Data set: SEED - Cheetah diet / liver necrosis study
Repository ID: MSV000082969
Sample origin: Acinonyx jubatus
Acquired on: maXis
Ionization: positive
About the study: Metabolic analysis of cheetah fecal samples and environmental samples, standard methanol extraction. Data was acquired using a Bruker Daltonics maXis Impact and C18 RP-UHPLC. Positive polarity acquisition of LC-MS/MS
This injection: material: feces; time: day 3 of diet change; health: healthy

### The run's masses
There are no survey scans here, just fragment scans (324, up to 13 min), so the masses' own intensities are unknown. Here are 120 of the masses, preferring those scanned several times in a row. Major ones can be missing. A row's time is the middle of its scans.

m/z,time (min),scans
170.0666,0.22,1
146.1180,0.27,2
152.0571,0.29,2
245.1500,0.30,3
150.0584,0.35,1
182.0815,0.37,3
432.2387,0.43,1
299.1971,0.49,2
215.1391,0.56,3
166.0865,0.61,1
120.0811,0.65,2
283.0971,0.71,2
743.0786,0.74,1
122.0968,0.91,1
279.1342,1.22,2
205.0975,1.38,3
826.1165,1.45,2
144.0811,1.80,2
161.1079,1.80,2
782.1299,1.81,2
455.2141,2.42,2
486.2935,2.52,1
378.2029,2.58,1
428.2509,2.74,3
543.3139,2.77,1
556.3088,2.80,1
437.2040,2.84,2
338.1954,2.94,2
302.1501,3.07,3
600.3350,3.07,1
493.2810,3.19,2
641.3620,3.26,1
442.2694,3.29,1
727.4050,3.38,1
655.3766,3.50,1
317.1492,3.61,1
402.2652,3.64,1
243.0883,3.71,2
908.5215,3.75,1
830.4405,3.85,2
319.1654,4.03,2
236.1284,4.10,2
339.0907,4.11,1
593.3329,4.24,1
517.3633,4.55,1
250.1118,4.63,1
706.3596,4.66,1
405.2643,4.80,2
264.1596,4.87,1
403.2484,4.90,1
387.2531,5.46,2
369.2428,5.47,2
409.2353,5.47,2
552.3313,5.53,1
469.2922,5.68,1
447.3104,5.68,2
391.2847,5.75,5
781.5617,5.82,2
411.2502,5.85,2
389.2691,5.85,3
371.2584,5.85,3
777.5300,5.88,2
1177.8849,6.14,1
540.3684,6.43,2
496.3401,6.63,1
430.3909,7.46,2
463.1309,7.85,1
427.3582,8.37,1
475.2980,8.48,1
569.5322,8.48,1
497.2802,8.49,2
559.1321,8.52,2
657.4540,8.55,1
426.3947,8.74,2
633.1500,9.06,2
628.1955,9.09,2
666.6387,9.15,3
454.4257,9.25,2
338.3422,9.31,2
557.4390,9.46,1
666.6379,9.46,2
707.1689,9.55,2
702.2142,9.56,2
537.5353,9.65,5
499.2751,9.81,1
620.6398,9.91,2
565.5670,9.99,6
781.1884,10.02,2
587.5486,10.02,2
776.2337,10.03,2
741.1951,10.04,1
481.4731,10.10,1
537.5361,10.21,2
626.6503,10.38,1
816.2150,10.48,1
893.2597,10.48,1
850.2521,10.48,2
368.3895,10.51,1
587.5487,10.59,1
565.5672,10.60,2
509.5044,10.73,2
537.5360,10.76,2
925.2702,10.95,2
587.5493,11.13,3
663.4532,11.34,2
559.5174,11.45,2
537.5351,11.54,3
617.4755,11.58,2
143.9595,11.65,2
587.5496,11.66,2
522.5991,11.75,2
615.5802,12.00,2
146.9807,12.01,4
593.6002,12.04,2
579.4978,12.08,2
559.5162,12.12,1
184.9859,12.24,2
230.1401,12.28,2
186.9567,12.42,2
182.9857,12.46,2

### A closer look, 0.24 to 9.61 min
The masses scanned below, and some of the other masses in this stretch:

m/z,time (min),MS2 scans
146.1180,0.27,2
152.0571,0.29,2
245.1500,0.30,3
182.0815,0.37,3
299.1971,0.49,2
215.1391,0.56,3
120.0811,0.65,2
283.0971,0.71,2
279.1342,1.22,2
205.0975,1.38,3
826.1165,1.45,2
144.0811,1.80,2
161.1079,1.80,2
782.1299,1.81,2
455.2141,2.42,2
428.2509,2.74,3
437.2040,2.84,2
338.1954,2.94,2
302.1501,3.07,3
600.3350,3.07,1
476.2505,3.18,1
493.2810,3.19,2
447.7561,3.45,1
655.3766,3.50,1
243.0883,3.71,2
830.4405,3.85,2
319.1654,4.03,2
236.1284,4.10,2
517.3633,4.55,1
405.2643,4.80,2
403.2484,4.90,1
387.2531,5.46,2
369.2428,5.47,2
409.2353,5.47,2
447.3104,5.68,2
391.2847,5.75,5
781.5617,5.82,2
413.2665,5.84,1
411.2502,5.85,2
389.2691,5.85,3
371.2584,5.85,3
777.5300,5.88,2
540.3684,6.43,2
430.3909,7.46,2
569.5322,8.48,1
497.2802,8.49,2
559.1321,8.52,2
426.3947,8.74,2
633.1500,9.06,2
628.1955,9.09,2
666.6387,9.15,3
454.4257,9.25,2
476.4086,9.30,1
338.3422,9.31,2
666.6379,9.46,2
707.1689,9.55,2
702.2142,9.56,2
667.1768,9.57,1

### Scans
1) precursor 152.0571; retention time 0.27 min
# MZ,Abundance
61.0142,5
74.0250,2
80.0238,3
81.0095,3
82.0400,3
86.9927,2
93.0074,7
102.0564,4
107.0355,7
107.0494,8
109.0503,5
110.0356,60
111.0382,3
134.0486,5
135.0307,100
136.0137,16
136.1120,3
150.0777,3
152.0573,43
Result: Losses from the precursor: NH3 to 135.0307. Ion formula C5H6N5O+; adduct and structure open. Estimated probability 0.98. Class: Imidazopyrimidines. A better scan would help confirm this.

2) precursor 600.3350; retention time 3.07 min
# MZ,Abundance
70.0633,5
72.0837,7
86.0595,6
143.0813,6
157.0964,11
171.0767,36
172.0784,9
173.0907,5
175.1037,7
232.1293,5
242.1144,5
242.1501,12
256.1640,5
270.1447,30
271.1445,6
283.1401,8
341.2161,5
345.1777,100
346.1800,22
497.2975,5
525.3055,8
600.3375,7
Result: Fragments: 345.1777 C14H25N4O6+, 270.1447 C12H20N3O4+, 171.0767 C7H11N2O3+. Ion C26H46N7O9+, likely [M+H]+ of C26H45N7O9; structure open. Estimated probability 0.79.

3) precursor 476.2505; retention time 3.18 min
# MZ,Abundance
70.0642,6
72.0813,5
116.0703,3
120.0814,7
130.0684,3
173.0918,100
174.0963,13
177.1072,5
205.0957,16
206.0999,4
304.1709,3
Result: Fragment formulas: 173.0918 C7H13N2O3+, 120.0814 C8H10N+, 72.0813 C4H10N+. Best ion formula, uncertain: C23H34N5O6+. Estimated probability 0.59.
Chance of each structure for C23H33N5O6 [M+H]+: CC(C)C(NC(=O)CNC(=O)C(N)Cc1ccccc1)C(=O)NCC(=O)N1CCCC1C(=O)O (in silico), p=11%; none of these, p=89%

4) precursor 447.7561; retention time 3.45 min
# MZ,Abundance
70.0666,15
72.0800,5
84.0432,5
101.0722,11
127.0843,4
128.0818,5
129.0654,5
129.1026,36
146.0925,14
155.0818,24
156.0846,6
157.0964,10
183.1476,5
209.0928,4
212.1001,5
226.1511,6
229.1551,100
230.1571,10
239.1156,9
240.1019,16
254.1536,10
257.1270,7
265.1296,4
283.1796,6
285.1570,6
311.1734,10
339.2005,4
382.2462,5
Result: By mass alone: 155.0818 C7H11N2O2+, 146.0925 C5H12N3O2+, 129.1026 C6H13N2O+.

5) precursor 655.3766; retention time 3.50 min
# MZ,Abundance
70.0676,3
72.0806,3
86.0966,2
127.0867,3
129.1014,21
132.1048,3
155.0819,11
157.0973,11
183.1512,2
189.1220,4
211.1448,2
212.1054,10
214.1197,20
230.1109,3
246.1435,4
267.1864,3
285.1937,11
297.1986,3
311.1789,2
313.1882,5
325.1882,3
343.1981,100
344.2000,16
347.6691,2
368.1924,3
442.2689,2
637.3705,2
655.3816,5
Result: By mass alone: 157.0973 C7H13N2O2+, 155.0819 C7H11N2O2+.

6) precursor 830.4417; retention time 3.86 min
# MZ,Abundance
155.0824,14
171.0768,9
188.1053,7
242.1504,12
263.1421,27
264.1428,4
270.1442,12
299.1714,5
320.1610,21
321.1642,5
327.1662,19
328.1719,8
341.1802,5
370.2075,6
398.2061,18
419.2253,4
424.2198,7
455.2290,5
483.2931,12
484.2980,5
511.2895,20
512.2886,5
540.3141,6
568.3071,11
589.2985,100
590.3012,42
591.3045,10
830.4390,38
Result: By mass alone: 171.0768 C7H11N2O3+, 155.0824 C7H11N2O2+.

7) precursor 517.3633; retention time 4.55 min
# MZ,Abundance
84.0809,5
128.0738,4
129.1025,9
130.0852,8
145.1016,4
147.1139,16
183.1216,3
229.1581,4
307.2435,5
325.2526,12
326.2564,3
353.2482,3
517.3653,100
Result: Fragment formulas: 325.2526 C23H33O+, 147.1139 C6H15N2O2+, 129.1025 C6H13N2O+. Best ion formula, uncertain: C30H49N2O5+. Estimated probability 0.68.
Chance of each structure for C30H48N2O5 [M+H]+: CC(CCC(=O)NC(CCCCN)C(=O)O)C1CCC2C3CCC4CC(=O)CCC4(C)C3CC(=O)C12C (in silico), p=10%; CC(CCC(=O)NC(CCCCN)C(=O)O)C1CCC2C3C(=O)CC4CCCCC4(C)C3CC(=O)C12C (in silico), p=4%; none of these, p=86%

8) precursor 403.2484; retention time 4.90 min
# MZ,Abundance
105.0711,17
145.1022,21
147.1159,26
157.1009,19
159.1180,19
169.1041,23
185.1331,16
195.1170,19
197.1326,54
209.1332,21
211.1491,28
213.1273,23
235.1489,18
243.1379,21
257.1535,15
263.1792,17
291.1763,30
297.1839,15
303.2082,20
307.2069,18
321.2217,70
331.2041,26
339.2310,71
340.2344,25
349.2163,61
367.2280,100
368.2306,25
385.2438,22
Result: Losses from the precursor: 2 H2O to 367.2280, 3 H2O to 349.2163. Assigned ions: 367.2280 C24H31O3+, 349.2163 C24H29O2+, 321.2217 C23H29O+, 213.1273 C15H17O+, 211.1491 C16H19+, 197.1326 C15H17+. [M+H]+ of C24H34O5; probably Dehydrocholic acid, CC(CCC(=O)O)C1CCC2C3C(=O)CC4CC(=O)CCC4(C)C3CC(=O)C12C or a near isomer. Estimated probability 0.76. Class: Steroids and steroid derivatives.
Chance of each structure for C24H34O5 [M+H]+: Dehydrocholic acid, CC(CCC(=O)O)C1CCC2C3C(=O)CC4CC(=O)CCC4(C)C3CC(=O)C12C, p=14%; CC(CCC(=O)O)C1CCC2C3CC(=O)C4CC(=O)CCC4(C)C3CC(=O)C12C, p=6%; CC12C(=O)CC3C(C(=O)CC4(C)CC(=O)CCC34C)C1CCC2CCCC(=O)O, p=5%; 3,12,15-Trioxo-5beta-cholan-24-oic Acid, CC(CCC(=O)O)C1CC(=O)C2C3CCC4CC(=O)CCC4(C)C3CC(=O)C12C, p=4%; none of these, p=71%

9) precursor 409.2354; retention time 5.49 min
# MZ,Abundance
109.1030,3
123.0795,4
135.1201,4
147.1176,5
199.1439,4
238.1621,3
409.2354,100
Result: Best ion formula, uncertain: C24H34NaO4+.

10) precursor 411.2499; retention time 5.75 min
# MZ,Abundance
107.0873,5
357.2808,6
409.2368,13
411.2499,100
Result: Ion formula C24H36NaO4+; adduct and structure open. A better scan would help confirm this.

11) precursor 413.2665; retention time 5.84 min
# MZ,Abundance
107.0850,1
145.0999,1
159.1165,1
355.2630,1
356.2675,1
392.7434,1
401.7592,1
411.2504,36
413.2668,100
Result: Ion formula C24H38NaO4+; adduct and structure open. A better scan would help confirm this.

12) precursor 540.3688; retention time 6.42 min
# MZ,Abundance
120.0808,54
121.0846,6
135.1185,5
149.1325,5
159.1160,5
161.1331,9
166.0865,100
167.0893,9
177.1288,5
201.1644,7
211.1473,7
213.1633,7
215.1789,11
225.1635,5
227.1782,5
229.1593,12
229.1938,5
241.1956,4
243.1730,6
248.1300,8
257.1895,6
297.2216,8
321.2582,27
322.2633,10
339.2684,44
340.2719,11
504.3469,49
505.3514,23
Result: Likely Phe-DCA, CC(CCC(=O)NC(Cc1ccccc1)C(=O)O)C1CCC2C3CCC4CC(O)CCC4(C)C3CC(O)C12C (C33H49NO5, [M+H]+). Estimated probability 0.73. Class: Steroids and steroid derivatives.
Chance of each structure for C33H49NO5 [M+H]+: Phe-DCA, CC(CCC(=O)NC(Cc1ccccc1)C(=O)O)C1CCC2C3CCC4CC(O)CCC4(C)C3CC(O)C12C, p=73%; Phenylalanine conjugated chenodeoxycholic acid, CC(CCC(=O)NC(Cc1ccccc1)C(=O)O)C1CCC2C3C(O)CC4CC(O)CCC4(C)C3CCC12C, p=4%; none of these, p=23%

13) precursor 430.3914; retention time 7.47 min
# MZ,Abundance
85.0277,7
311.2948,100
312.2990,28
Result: Fragment formulas: 311.2948 C20H39O2+, 85.0277 C4H5O2+. Best ion formula, uncertain: C25H52NO4+. Estimated probability 0.87.
Chance of each structure for C25H52NO4 [M]+: bis(2-hydroxyethyl)-methyl-(2-octadecanoyloxyethyl)azanium, CCCCCCCCCCCCCCCCCC(=O)OCC[N+](C)(CCO)CCO, p=45%; none of these, p=55%

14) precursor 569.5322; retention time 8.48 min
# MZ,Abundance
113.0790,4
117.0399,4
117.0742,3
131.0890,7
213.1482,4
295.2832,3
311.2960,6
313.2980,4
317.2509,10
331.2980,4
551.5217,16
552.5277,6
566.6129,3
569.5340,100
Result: Losses from the precursor: H2O to 551.5217. Best ion formula, uncertain: C39H69O2+. A better scan would help confirm this.

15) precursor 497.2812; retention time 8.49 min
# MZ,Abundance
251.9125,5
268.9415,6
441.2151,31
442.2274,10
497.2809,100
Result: Best ion formula, uncertain: C32H37N2O3+. A better scan would help confirm this.

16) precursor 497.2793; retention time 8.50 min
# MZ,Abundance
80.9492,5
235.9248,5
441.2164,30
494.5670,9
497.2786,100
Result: Losses from the precursor: C4H8 to 441.2164. Best ion formula, uncertain: C32H37N2O3+. A better scan would help confirm this.

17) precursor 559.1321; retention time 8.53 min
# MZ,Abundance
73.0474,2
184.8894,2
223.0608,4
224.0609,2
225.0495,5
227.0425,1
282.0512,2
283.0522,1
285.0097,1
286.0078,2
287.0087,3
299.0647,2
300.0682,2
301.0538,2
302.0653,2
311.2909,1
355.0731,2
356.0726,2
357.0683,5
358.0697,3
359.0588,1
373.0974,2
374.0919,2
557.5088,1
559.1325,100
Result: Likely siloxane background ion. A better scan would help confirm this. Estimated probability 0.93.

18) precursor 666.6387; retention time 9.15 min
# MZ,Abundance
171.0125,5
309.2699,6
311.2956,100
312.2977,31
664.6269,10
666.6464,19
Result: Best ion formula, uncertain: C42H84NO4+. Estimated probability 0.64.

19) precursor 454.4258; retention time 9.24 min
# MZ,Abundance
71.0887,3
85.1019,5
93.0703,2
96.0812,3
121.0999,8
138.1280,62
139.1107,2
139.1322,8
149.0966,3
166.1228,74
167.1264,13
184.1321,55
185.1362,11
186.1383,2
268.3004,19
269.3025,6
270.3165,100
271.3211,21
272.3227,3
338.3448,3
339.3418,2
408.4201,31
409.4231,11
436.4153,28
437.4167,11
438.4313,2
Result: Losses from the precursor: H2O to 436.4153, CH2O2 to 408.4201. Fragment formulas: 270.3165 C18H40N+, 166.1228 C10H16NO+, 138.1280 C9H16N+. [M+H]+ of C28H55NO3; a weak lead is 10-(octadecylamino)-10-oxodecanoic acid, CCCCCCCCCCCCCCCCCCNC(=O)CCCCCCCCC(=O)O or something close to it. Estimated probability 0.69. Class: Fatty Acyls.

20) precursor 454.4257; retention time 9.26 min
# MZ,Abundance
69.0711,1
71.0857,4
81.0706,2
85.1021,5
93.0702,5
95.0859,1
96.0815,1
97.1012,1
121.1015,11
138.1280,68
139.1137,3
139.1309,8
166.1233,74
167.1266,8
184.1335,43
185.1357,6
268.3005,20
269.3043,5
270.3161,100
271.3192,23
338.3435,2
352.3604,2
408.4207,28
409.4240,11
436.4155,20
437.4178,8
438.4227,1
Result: Losses from the precursor: H2O to 436.4155, CH2O2 to 408.4207. Assigned ions: 270.3161 C18H40N+, 184.1335 C10H18NO2+, 166.1233 C10H16NO+, 138.1280 C9H16N+. [M+H]+ of C28H55NO3; a weak lead is 10-(octadecylamino)-10-oxodecanoic acid, CCCCCCCCCCCCCCCCCCNC(=O)CCCCCCCCC(=O)O or something close to it. Estimated probability 0.69. Class: Fatty Acyls.

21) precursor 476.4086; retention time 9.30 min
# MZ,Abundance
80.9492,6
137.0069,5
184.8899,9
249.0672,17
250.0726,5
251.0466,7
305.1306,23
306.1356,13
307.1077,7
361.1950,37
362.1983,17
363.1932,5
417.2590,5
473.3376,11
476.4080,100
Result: Comes out with scan 19, and the two masses fit one molecule, C28H55NO3, as [M+H]+ there and [M+Na]+ here. The ion is then C28H55NNaO3+.

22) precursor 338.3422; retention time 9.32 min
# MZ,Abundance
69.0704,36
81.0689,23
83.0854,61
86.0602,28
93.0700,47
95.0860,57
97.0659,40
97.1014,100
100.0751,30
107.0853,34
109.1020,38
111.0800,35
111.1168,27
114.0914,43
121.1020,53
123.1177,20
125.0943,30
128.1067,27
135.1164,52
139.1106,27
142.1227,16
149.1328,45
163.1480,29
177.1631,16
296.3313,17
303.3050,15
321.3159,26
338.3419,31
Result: Losses from the precursor: NH3 to 321.3159, H2O + NH3 to 303.3050, C2H2O to 296.3313. Ion C22H44NO+, likely [M+H]+ of C22H43NO; structure open. Estimated probability 0.96. Class: Fatty Acyls.

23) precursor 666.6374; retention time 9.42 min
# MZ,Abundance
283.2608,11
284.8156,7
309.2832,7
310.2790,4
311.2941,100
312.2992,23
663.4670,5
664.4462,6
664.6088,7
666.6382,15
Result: Likely siloxane background ion. A better scan would help confirm this. Estimated probability 0.93.

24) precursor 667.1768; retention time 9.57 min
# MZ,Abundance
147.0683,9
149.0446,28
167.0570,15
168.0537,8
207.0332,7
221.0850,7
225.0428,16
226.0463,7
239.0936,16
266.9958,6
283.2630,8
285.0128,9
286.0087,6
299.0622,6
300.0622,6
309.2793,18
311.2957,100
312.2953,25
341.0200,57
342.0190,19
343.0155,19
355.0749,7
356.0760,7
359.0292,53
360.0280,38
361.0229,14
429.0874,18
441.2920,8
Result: Likely siloxane background ion. Estimated probability 0.95.

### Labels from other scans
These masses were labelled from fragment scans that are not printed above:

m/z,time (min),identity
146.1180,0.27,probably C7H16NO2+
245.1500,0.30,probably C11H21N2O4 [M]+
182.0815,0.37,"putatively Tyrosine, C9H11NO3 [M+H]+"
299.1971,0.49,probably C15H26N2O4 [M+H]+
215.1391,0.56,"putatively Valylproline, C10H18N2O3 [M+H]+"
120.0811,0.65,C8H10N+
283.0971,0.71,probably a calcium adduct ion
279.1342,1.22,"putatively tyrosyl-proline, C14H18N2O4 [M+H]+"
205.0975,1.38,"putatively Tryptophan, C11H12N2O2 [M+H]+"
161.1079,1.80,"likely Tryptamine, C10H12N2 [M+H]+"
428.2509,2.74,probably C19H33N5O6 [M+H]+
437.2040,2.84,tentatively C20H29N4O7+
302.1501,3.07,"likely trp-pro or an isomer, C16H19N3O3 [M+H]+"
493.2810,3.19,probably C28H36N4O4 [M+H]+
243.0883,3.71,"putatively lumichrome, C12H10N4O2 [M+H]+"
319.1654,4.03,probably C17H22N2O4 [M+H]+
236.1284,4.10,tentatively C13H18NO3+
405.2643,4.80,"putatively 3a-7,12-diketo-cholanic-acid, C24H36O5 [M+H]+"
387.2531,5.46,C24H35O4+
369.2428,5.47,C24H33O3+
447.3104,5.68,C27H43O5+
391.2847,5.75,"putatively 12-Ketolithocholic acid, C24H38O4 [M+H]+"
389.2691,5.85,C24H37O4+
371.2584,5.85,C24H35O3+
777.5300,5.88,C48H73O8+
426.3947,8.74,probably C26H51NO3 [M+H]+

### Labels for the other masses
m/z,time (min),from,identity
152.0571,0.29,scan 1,probably C5H6N5O+
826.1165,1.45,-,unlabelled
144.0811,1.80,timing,probably [M+H-NH3]+ of the molecule that gives 161.1079 (likely Tryptamine)
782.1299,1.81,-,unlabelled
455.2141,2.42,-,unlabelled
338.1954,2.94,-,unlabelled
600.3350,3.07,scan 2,probably C26H45N7O9 [M+H]+
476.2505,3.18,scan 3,tentatively C23H34N5O6+
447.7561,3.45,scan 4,unlabelled
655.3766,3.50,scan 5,unlabelled
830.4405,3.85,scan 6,unlabelled
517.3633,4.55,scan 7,tentatively C30H49N2O5+
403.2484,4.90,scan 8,"likely Dehydrocholic acid or an isomer, C24H34O5 [M+H]+"
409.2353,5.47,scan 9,tentatively C24H34NaO4+
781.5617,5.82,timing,probably [2M+H]+ of the molecule that gives 391.2847 (putatively 12-Ketolithocholic acid)
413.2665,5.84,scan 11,probably C24H38NaO4+
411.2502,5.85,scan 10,probably C24H36NaO4+
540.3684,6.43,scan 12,"likely Phe-DCA, C33H49NO5 [M+H]+"
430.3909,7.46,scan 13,tentatively C25H52NO4+
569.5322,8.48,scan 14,tentatively C39H69O2+
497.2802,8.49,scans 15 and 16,tentatively C32H37N2O3+
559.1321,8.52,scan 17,probably a siloxane background ion
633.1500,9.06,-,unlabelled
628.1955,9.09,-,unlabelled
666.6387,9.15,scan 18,tentatively C42H84NO4+
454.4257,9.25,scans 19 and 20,"tentatively 10-(octadecylamino)-10-oxodecanoic acid or an isomer, C28H55NO3 [M+H]+, usually a lab contaminant"
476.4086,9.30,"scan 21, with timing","probably [M+Na]+ of the molecule that gives 454.4257 (tentatively 10-(octadecylamino)-10-oxodecanoic acid or an isomer), usually a lab contaminant"
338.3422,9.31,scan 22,probably C22H43NO [M+H]+
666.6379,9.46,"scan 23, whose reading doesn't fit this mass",unlabelled
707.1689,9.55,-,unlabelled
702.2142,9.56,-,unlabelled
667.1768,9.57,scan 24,probably a siloxane background ion

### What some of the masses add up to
- At 1.80 min, 2 masses probably come from one molecule, likely Tryptamine (C10H12N2): 161.1079 [M+H]+ and 144.0811 [M+H-NH3]+.
- At 5.75 min, 2 masses probably come from one molecule, putatively 12-Ketolithocholic acid (C24H38O4): 391.2847 [M+H]+ and 781.5617 [2M+H]+.
- At 9.25 min, 2 masses probably come from one molecule, tentatively 10-(octadecylamino)-10-oxodecanoic acid or an isomer (C28H55NO3), usually a lab contaminant: 454.4257 [M+H]+ and 476.4086 [M+Na]+.